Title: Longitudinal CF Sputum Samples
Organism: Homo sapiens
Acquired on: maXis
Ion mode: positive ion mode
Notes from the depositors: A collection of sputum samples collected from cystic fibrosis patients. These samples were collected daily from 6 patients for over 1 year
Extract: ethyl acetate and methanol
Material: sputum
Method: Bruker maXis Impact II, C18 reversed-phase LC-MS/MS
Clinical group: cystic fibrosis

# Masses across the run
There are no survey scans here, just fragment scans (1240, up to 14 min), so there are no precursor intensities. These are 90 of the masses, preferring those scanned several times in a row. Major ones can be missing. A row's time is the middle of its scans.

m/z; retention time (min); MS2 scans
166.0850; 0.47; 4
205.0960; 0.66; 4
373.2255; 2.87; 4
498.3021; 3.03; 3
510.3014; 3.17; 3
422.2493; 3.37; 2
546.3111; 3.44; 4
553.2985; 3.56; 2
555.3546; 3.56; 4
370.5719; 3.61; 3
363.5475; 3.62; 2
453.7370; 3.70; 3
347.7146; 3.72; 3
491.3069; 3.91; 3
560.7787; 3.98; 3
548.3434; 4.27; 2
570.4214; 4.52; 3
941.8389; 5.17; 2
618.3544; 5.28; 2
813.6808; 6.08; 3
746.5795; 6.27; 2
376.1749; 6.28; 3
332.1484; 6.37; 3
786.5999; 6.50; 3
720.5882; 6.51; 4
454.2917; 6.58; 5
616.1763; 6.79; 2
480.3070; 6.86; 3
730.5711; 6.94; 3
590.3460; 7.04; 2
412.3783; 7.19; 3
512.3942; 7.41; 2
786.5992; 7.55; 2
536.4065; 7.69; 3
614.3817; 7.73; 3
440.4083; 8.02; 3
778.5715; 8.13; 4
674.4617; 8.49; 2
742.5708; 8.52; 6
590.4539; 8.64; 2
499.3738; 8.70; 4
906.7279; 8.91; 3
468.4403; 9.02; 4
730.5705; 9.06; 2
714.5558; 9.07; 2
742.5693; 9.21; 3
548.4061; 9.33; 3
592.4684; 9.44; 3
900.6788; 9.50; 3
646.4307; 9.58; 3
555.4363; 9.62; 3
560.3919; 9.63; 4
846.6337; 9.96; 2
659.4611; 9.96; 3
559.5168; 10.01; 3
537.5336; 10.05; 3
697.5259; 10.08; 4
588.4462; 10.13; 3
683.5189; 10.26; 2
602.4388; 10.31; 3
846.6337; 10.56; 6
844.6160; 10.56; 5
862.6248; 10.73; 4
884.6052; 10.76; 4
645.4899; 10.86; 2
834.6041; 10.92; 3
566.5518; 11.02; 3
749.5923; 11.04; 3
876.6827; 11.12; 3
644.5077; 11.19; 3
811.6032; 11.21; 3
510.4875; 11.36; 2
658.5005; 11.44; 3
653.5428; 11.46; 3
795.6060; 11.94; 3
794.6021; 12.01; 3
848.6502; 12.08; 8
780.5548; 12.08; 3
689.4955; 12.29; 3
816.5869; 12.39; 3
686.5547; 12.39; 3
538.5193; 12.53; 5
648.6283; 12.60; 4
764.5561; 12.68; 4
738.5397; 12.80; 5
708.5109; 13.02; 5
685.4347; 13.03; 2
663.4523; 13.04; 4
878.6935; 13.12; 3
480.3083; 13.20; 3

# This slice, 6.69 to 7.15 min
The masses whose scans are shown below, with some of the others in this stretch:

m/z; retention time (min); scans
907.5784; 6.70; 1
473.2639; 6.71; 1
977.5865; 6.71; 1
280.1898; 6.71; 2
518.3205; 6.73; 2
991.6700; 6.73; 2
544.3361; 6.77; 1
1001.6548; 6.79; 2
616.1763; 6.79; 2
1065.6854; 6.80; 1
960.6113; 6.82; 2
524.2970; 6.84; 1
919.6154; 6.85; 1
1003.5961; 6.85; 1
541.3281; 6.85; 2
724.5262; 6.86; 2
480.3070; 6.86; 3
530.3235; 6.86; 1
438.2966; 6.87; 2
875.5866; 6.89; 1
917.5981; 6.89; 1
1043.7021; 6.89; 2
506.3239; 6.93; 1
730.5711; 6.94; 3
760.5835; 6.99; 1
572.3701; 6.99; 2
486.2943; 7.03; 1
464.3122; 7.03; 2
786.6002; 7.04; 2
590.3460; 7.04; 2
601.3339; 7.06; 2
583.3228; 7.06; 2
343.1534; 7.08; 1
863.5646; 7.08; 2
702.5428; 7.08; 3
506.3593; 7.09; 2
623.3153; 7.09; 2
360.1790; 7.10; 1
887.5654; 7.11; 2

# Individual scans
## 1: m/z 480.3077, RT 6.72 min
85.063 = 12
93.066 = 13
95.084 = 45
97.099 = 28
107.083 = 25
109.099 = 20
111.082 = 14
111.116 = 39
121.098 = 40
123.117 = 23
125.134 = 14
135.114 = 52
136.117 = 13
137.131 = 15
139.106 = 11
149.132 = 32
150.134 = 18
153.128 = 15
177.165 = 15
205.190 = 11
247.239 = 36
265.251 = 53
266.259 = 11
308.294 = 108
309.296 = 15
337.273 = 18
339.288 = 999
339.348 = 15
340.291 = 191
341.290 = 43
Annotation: Lipid: LPE 18:1 (C23H46NO7P, [M+H]+).
Peaks:
- 339.288 C21H39O3+ (C2H8NO4P lost)
- 308.294 C20H38NO+ (C3H9O6P lost)
- 265.251 C18H33O+
- 95.084 C7H11+

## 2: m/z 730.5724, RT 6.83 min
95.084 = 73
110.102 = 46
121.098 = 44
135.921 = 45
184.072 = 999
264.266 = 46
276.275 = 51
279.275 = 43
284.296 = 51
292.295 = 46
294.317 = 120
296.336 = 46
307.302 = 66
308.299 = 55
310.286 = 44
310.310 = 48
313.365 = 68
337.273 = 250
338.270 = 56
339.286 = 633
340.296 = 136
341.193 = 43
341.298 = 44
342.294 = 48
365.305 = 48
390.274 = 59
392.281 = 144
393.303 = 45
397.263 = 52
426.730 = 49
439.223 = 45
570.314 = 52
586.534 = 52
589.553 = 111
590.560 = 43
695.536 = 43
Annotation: The ion is C41H81NO7P+. Confidence 1.00. Likely class: Glycerophospholipids.
Peaks:
- 695.536 C41H76O6P+ (H2O + NH3 lost)
- 590.560 C35H77NO3P+ (C6H4O4 lost)
- 589.553 C39H73O3+ (C2H8NO4P lost)
- 390.274 C20H41NO4P+
- 339.286 C21H39O3+
- 337.273 C21H37O3+
- 310.310 C20H40NO+
- 264.266 C18H34N+
- 95.084 C7H11+

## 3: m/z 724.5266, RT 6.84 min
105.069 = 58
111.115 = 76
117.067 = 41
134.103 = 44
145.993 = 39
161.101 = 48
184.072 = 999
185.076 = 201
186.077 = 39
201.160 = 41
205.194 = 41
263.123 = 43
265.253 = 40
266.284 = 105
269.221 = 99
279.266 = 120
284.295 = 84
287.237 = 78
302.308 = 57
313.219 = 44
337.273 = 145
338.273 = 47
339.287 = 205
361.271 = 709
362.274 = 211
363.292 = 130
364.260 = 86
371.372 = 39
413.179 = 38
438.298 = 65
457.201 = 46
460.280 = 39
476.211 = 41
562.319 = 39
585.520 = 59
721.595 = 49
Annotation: The ion is C41H75NO7P+. Confidence 0.94. Likely class: Glycerophospholipids.
Peaks:
- 585.520 C39H69O3+ (C2H6NO4P lost)
- 361.271 C23H37O3+
- 339.287 C21H39O3+
- 337.273 C21H37O3+
- 279.266 C19H35O+
- 205.194 C15H25+
- 111.115 C8H15+
- 105.069 C8H9+

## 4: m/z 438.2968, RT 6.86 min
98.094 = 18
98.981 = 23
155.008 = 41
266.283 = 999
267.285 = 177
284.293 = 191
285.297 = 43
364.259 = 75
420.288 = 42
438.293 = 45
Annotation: Lipid LPE O-16:1 (C21H44NO6P, [M+H]+), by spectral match. Class: ether lysophosphatidylethanolamine.
Peaks:
- 438.293 C21H45NO6P+ (precursor)
- 364.259 C18H39NO4P+ (C3H6O2 lost)
- 284.293 C18H38NO+ (C3H7O5P lost)
- 266.283 C18H36N+ (C3H9O6P lost)
- 155.008 C3H8O5P+

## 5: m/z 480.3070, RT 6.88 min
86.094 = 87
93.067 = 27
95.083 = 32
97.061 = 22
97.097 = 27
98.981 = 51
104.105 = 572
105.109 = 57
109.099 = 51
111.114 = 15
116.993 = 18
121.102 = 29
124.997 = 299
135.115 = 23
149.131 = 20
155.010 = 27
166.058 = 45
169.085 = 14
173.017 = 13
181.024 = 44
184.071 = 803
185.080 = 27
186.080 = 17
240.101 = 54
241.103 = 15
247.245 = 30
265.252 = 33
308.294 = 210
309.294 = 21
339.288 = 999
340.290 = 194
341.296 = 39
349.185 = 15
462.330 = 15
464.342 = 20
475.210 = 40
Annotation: The ion is C23H47NO7P+. Confidence 0.97. Likely class: Glycerophospholipids. A better scan would help confirm this.
Peaks:
- 339.288 C21H39O3+ (C2H8NO4P lost)
- 308.294 C20H38NO+ (C3H9O6P lost)
- 181.024 C5H10O5P+
- 104.105 C5H14NO+

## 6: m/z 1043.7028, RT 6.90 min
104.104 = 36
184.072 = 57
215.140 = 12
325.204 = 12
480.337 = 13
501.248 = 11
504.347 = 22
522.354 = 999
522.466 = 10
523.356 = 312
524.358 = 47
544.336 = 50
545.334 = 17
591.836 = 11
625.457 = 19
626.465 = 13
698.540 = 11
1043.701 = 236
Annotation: The ion is C52H105N2O14P2+. Much of the strong signal is not assigned to this ion.

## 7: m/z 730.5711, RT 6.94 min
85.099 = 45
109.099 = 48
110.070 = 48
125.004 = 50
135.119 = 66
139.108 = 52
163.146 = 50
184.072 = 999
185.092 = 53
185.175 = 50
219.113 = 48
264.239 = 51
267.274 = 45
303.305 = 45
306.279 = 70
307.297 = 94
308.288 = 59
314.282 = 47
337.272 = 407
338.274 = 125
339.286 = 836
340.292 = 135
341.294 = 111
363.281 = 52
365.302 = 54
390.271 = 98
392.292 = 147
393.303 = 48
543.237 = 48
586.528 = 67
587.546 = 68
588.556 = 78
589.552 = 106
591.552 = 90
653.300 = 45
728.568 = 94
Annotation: The ion is C41H81NO7P+. Confidence 1.00. Likely class: Glycerophospholipids.
Peaks:
- 589.552 C39H73O3+ (C2H8NO4P lost)
- 586.528 C35H73NO3P+ (C6H8O4 lost)
- 365.302 C23H41O3+
- 339.286 C21H39O3+
- 337.272 C21H37O3+
- 314.282 C22H36N+
- 307.297 C21H39O+
- 219.113 C10H20O3P+
- 185.092 C6H18O4P+
- 109.099 C8H13+

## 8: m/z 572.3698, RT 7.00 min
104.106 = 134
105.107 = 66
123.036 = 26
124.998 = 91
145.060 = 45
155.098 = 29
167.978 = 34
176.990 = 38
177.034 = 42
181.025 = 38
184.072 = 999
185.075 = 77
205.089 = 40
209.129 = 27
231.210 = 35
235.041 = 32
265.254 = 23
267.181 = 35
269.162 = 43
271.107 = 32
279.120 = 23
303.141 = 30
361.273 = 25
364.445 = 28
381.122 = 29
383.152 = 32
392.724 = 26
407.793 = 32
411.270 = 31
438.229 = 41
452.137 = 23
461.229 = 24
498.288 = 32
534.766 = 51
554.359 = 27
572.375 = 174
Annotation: [M+H]+ of LPC 22:4, C30H54NO7P (rule-based lipid annotation). Double-bond position and branching are not determined.
Peaks:
- 124.998 C2H6O4P+
- 104.106 C5H14NO+

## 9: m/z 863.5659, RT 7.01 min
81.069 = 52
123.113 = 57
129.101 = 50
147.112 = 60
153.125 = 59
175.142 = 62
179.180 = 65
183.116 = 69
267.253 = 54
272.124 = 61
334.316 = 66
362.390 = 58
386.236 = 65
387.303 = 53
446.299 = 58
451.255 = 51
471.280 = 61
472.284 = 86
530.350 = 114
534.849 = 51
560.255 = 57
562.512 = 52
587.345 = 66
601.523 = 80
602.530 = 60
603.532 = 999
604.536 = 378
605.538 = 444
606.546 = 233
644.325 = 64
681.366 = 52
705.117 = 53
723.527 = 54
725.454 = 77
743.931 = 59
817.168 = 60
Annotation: Tentatively the lipid PI 36:2 (C45H83O13P, [M+H]+). A better scan would help confirm this. Confidence 0.69.
Peaks:
- 725.454 C36H70O12P+ (C9H14O lost)
- 723.527 C42H76O7P+ (C3H8O6 lost)
- 603.532 C39H71O4+
- 387.303 C29H39+
- 183.116 C14H15+
- 81.069 C6H9+

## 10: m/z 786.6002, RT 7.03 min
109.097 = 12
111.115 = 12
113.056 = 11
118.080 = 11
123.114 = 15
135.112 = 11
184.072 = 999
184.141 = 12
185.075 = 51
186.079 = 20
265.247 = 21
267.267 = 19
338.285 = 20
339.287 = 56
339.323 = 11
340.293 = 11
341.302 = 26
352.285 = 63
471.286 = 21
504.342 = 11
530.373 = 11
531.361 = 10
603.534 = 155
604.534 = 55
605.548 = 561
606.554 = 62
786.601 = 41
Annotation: PC 36:2, C44H84NO8P, [M+H]+; phosphatidylcholine by its class-specific fragments.
Peaks:
- 786.601 C44H85NO8P+ (precursor)
- 605.548 C39H73O4+ (C5H12NO4P lost)
- 339.287 C21H39O3+

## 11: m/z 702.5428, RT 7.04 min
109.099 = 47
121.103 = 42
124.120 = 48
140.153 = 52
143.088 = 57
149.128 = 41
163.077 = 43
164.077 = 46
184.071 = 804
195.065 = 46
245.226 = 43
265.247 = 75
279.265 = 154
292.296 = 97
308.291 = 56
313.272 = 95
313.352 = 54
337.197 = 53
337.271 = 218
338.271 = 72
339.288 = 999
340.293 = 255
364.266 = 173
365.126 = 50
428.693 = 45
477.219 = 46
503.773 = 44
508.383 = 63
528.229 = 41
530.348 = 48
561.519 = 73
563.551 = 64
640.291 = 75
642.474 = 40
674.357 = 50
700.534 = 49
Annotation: The ion is C39H77NO7P+. Confidence 1.00. Likely class: Glycerophospholipids.
Peaks:
- 561.519 C37H69O3+ (C2H8NO4P lost)
- 339.288 C21H39O3+
- 337.271 C21H37O3+
- 313.272 C19H37O3+
- 308.291 C20H38NO+
- 279.265 C19H35O+
- 245.226 C18H29+

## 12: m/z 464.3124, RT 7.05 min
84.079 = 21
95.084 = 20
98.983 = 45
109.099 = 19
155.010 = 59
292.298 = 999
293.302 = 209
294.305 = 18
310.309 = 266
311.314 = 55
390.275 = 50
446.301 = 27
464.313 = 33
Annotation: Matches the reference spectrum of LPE O-18:2: C23H46NO6P, ion [M+H]+. The chain is known only by its carbons and double bonds. Compound class: ether lysophosphatidylethanolamine.
Peaks:
- 464.313 C23H47NO6P+ (precursor)
- 446.301 C23H45NO5P+ (H2O lost)
- 390.275 C20H41NO4P+ (C3H6O2 lost)
- 310.309 C20H40NO+ (C3H7O5P lost)
- 292.298 C20H38N+ (C3H9O6P lost)
- 155.010 C3H8O5P+

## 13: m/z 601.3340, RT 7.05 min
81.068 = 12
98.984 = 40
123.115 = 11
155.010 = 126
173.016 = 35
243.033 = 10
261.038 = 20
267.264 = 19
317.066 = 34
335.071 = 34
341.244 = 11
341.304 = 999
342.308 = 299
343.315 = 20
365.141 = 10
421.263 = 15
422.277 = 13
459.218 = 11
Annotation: Tentatively the lipid LPI 18:0 (C27H53O12P, [M+H]+). Confidence 0.70.
Peaks:
- 341.304 C21H41O3+
- 155.010 C3H8O5P+

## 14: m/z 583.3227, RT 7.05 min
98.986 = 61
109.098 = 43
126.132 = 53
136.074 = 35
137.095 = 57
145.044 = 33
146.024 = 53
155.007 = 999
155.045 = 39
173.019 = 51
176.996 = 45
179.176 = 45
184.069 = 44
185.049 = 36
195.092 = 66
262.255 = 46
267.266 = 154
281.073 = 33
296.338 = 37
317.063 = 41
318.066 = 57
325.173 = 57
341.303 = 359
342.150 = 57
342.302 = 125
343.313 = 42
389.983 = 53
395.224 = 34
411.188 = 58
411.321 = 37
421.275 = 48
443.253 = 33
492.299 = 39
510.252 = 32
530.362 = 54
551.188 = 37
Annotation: Elutes with scan 13, and together they fit one molecule, C27H53O12P, as [M+H]+ there and [M+H-H2O]+ here. Without that clue: Tentative composition C32H48NaO8+. A better scan would help confirm this. Much of the strong signal is not assigned to this ion.

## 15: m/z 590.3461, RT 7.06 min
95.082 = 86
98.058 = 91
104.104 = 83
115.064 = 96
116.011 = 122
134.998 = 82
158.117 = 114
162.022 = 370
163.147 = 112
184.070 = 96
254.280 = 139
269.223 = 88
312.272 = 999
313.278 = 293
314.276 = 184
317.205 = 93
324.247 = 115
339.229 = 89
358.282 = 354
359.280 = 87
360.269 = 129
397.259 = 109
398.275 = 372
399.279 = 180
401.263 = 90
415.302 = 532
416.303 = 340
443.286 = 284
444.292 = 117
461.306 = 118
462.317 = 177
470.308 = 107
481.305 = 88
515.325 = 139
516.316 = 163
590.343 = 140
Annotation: C28H52N3O8S+; most likely C28H51N3O8S as [M+H]+. No structure assigned. A better scan would help confirm this. Confidence 0.86.
Peaks:
- 590.343 C28H52N3O8S+ (precursor)
- 515.325 C27H49NO6S+•
- 481.305 C26H45N2O4S+ (C2H7NO4 lost)
- 470.308 C25H44NO7+ (C3H8N2OS lost)
- 443.286 C26H39N2O4+
- 401.263 C20H37N2O6+ (C8H15NO2S lost)
- 398.275 C21H38N2O5+•
- 397.259 C19H41O6S+ (C9H11N3O2 lost)
- 360.269 C23H38NS+
- 358.282 C22H36N3O+
- 339.229 C15H35N2O4S+
- 324.247 C14H34N3O5+
- 317.205 C15H29N2O5+
- 269.223 C20H29+
- 163.147 C12H19+
- 158.117 C8H16NO2+

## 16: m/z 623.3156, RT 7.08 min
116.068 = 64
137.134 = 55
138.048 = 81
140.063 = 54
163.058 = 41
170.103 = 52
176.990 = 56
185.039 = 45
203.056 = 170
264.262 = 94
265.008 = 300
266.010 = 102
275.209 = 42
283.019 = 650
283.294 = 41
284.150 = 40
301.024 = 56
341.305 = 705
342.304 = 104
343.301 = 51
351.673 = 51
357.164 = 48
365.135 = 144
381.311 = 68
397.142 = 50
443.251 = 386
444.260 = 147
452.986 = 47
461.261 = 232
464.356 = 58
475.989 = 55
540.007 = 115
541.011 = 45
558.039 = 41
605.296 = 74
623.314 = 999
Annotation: Appears at about the same time as scan 13, and the two masses fit one molecule, C27H53O12P, as [M+H]+ there and [M+Na]+ here. That would make the ion C27H53NaO12P+.
Peaks:
- 623.314 C27H53NaO12P+ (precursor)
- 461.261 C21H43NaO7P+ (C6H10O5 lost)
- 443.251 C21H41NaO6P+ (C6H12O6 lost)
- 365.135 C15H26O8P+
- 357.164 C14H30O8P+

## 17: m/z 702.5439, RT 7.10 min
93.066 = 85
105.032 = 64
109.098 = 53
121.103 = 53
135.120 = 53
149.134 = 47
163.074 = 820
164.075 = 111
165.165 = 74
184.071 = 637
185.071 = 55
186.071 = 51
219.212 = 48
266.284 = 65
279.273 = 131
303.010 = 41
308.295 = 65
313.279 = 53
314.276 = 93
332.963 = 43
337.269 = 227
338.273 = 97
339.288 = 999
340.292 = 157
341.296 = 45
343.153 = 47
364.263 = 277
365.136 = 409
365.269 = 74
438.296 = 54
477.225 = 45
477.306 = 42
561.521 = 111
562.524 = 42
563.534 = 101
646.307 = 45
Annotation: The ion is C39H77NO7P+. Confidence 0.96. Likely class: Glycerophospholipids.
Peaks:
- 563.534 C37H71O3+ (C2H6NO4P lost)
- 561.521 C37H69O3+ (C2H8NO4P lost)
- 438.296 C21H45NO6P+
- 339.288 C21H39O3+
- 266.284 C18H36N+
- 163.074 C10H11O2+

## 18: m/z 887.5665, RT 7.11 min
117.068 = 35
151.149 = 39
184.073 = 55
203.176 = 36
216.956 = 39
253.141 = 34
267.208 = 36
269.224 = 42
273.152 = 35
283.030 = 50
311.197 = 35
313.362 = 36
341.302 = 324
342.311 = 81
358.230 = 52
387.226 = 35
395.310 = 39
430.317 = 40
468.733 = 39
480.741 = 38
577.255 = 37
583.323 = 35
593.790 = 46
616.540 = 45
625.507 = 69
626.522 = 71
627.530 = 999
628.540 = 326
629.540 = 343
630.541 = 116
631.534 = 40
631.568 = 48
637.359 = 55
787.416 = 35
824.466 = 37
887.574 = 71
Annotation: C47H84O13P+; most likely C47H83O13P as [M+H]+. No structure assigned. Confidence 0.92. Likely class: Glycerophospholipids.
Peaks:
- 628.540 C41H72O4+•
- 627.530 C41H71O4+
- 341.302 C21H41O3+
- 269.224 C20H29+

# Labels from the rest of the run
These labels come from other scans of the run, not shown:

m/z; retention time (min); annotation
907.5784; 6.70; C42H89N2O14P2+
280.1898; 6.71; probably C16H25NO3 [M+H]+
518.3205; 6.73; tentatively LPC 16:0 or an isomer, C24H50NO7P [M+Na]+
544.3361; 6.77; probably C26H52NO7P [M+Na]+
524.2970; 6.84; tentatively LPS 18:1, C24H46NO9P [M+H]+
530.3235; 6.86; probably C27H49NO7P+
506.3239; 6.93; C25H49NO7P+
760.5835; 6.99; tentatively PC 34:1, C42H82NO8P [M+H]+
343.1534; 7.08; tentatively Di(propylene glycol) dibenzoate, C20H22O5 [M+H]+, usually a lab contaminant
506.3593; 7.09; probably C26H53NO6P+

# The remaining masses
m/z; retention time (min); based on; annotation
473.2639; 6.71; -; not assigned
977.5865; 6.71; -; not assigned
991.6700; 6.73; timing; probably [2M+H]+ of the molecule that gives 518.3205 (tentatively LPC 16:0 or an isomer)
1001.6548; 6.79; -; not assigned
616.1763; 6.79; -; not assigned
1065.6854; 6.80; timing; probably [2M+Na]+ of the molecule that gives 544.3361 (C26H52NO7P)
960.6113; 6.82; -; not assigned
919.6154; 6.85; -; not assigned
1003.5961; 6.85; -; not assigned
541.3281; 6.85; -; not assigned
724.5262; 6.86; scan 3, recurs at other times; C41H75NO7P+ (perhaps background, or a peak's tail)
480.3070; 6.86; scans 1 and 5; LPE 18:1, C23H46NO7P [M+H]+
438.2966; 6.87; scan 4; putatively LPE O-16:1, C21H44NO6P [M+H]+
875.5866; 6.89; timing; probably [2M+H]+ of the molecule that gives 438.2966 (putatively LPE O-16:1)
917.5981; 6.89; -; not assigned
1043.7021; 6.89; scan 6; probably C52H105N2O14P2+ (the spectrum may be mixed)
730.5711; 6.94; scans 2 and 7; C41H81NO7P+
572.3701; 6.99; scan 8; LPC 22:4, C30H54NO7P [M+H]+
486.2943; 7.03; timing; probably [M+Na]+ of the molecule that gives 464.3122 (putatively LPE O-18:2)
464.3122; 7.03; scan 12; putatively LPE O-18:2, C23H46NO6P [M+H]+
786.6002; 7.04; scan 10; PC 36:2, C44H84NO8P [M+H]+
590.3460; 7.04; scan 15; probably C28H51N3O8S [M+H]+
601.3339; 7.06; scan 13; tentatively LPI 18:0, C27H53O12P [M+H]+
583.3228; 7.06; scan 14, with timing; tentatively C32H48NaO8+ (the spectrum may be mixed), though it may just be [M+H-H2O]+ of the molecule that gives 601.3339 (tentatively LPI 18:0)
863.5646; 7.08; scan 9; tentatively PI 36:2, C45H83O13P [M+H]+
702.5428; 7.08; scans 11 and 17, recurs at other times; C39H77NO7P+ (perhaps background, or a peak's tail)
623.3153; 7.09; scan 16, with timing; probably [M+Na]+ of the molecule that gives 601.3339 (tentatively LPI 18:0)
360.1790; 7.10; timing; probably [M+NH4]+ of the molecule that gives 343.1534 (tentatively Di(propylene glycol) dibenzoate), usually a lab contaminant
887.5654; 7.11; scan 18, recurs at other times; probably C47H83O13P [M+H]+ (perhaps background, or a peak's tail)

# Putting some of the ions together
- At 6.73 min, 2 masses probably come from one molecule, tentatively LPC 16:0 or an isomer (C24H50NO7P): 518.3205 [M+Na]+ and 991.6700 [2M+H]+.
- At 6.77 min, 2 masses probably come from one molecule, C26H52NO7P: 544.3361 [M+Na]+ and 1065.6854 [2M+Na]+.
- At 6.87 min, 2 masses probably come from one molecule, putatively LPE O-16:1 (C21H44NO6P): 438.2966 [M+H]+ and 875.5866 [2M+H]+.
- At 7.03 min, 2 masses probably come from one molecule, putatively LPE O-18:2 (C23H46NO6P): 464.3122 [M+H]+ and 486.2943 [M+Na]+.
- At 7.06 min, 2 masses probably come from one molecule, tentatively LPI 18:0 (C27H53O12P): 601.3339 [M+H]+ and 623.3153 [M+Na]+.
- At 7.08 min, 2 masses probably come from one molecule, tentatively Di(propylene glycol) dibenzoate (C20H22O5), usually a lab contaminant: 343.1534 [M+H]+ and 360.1790 [M+NH4]+.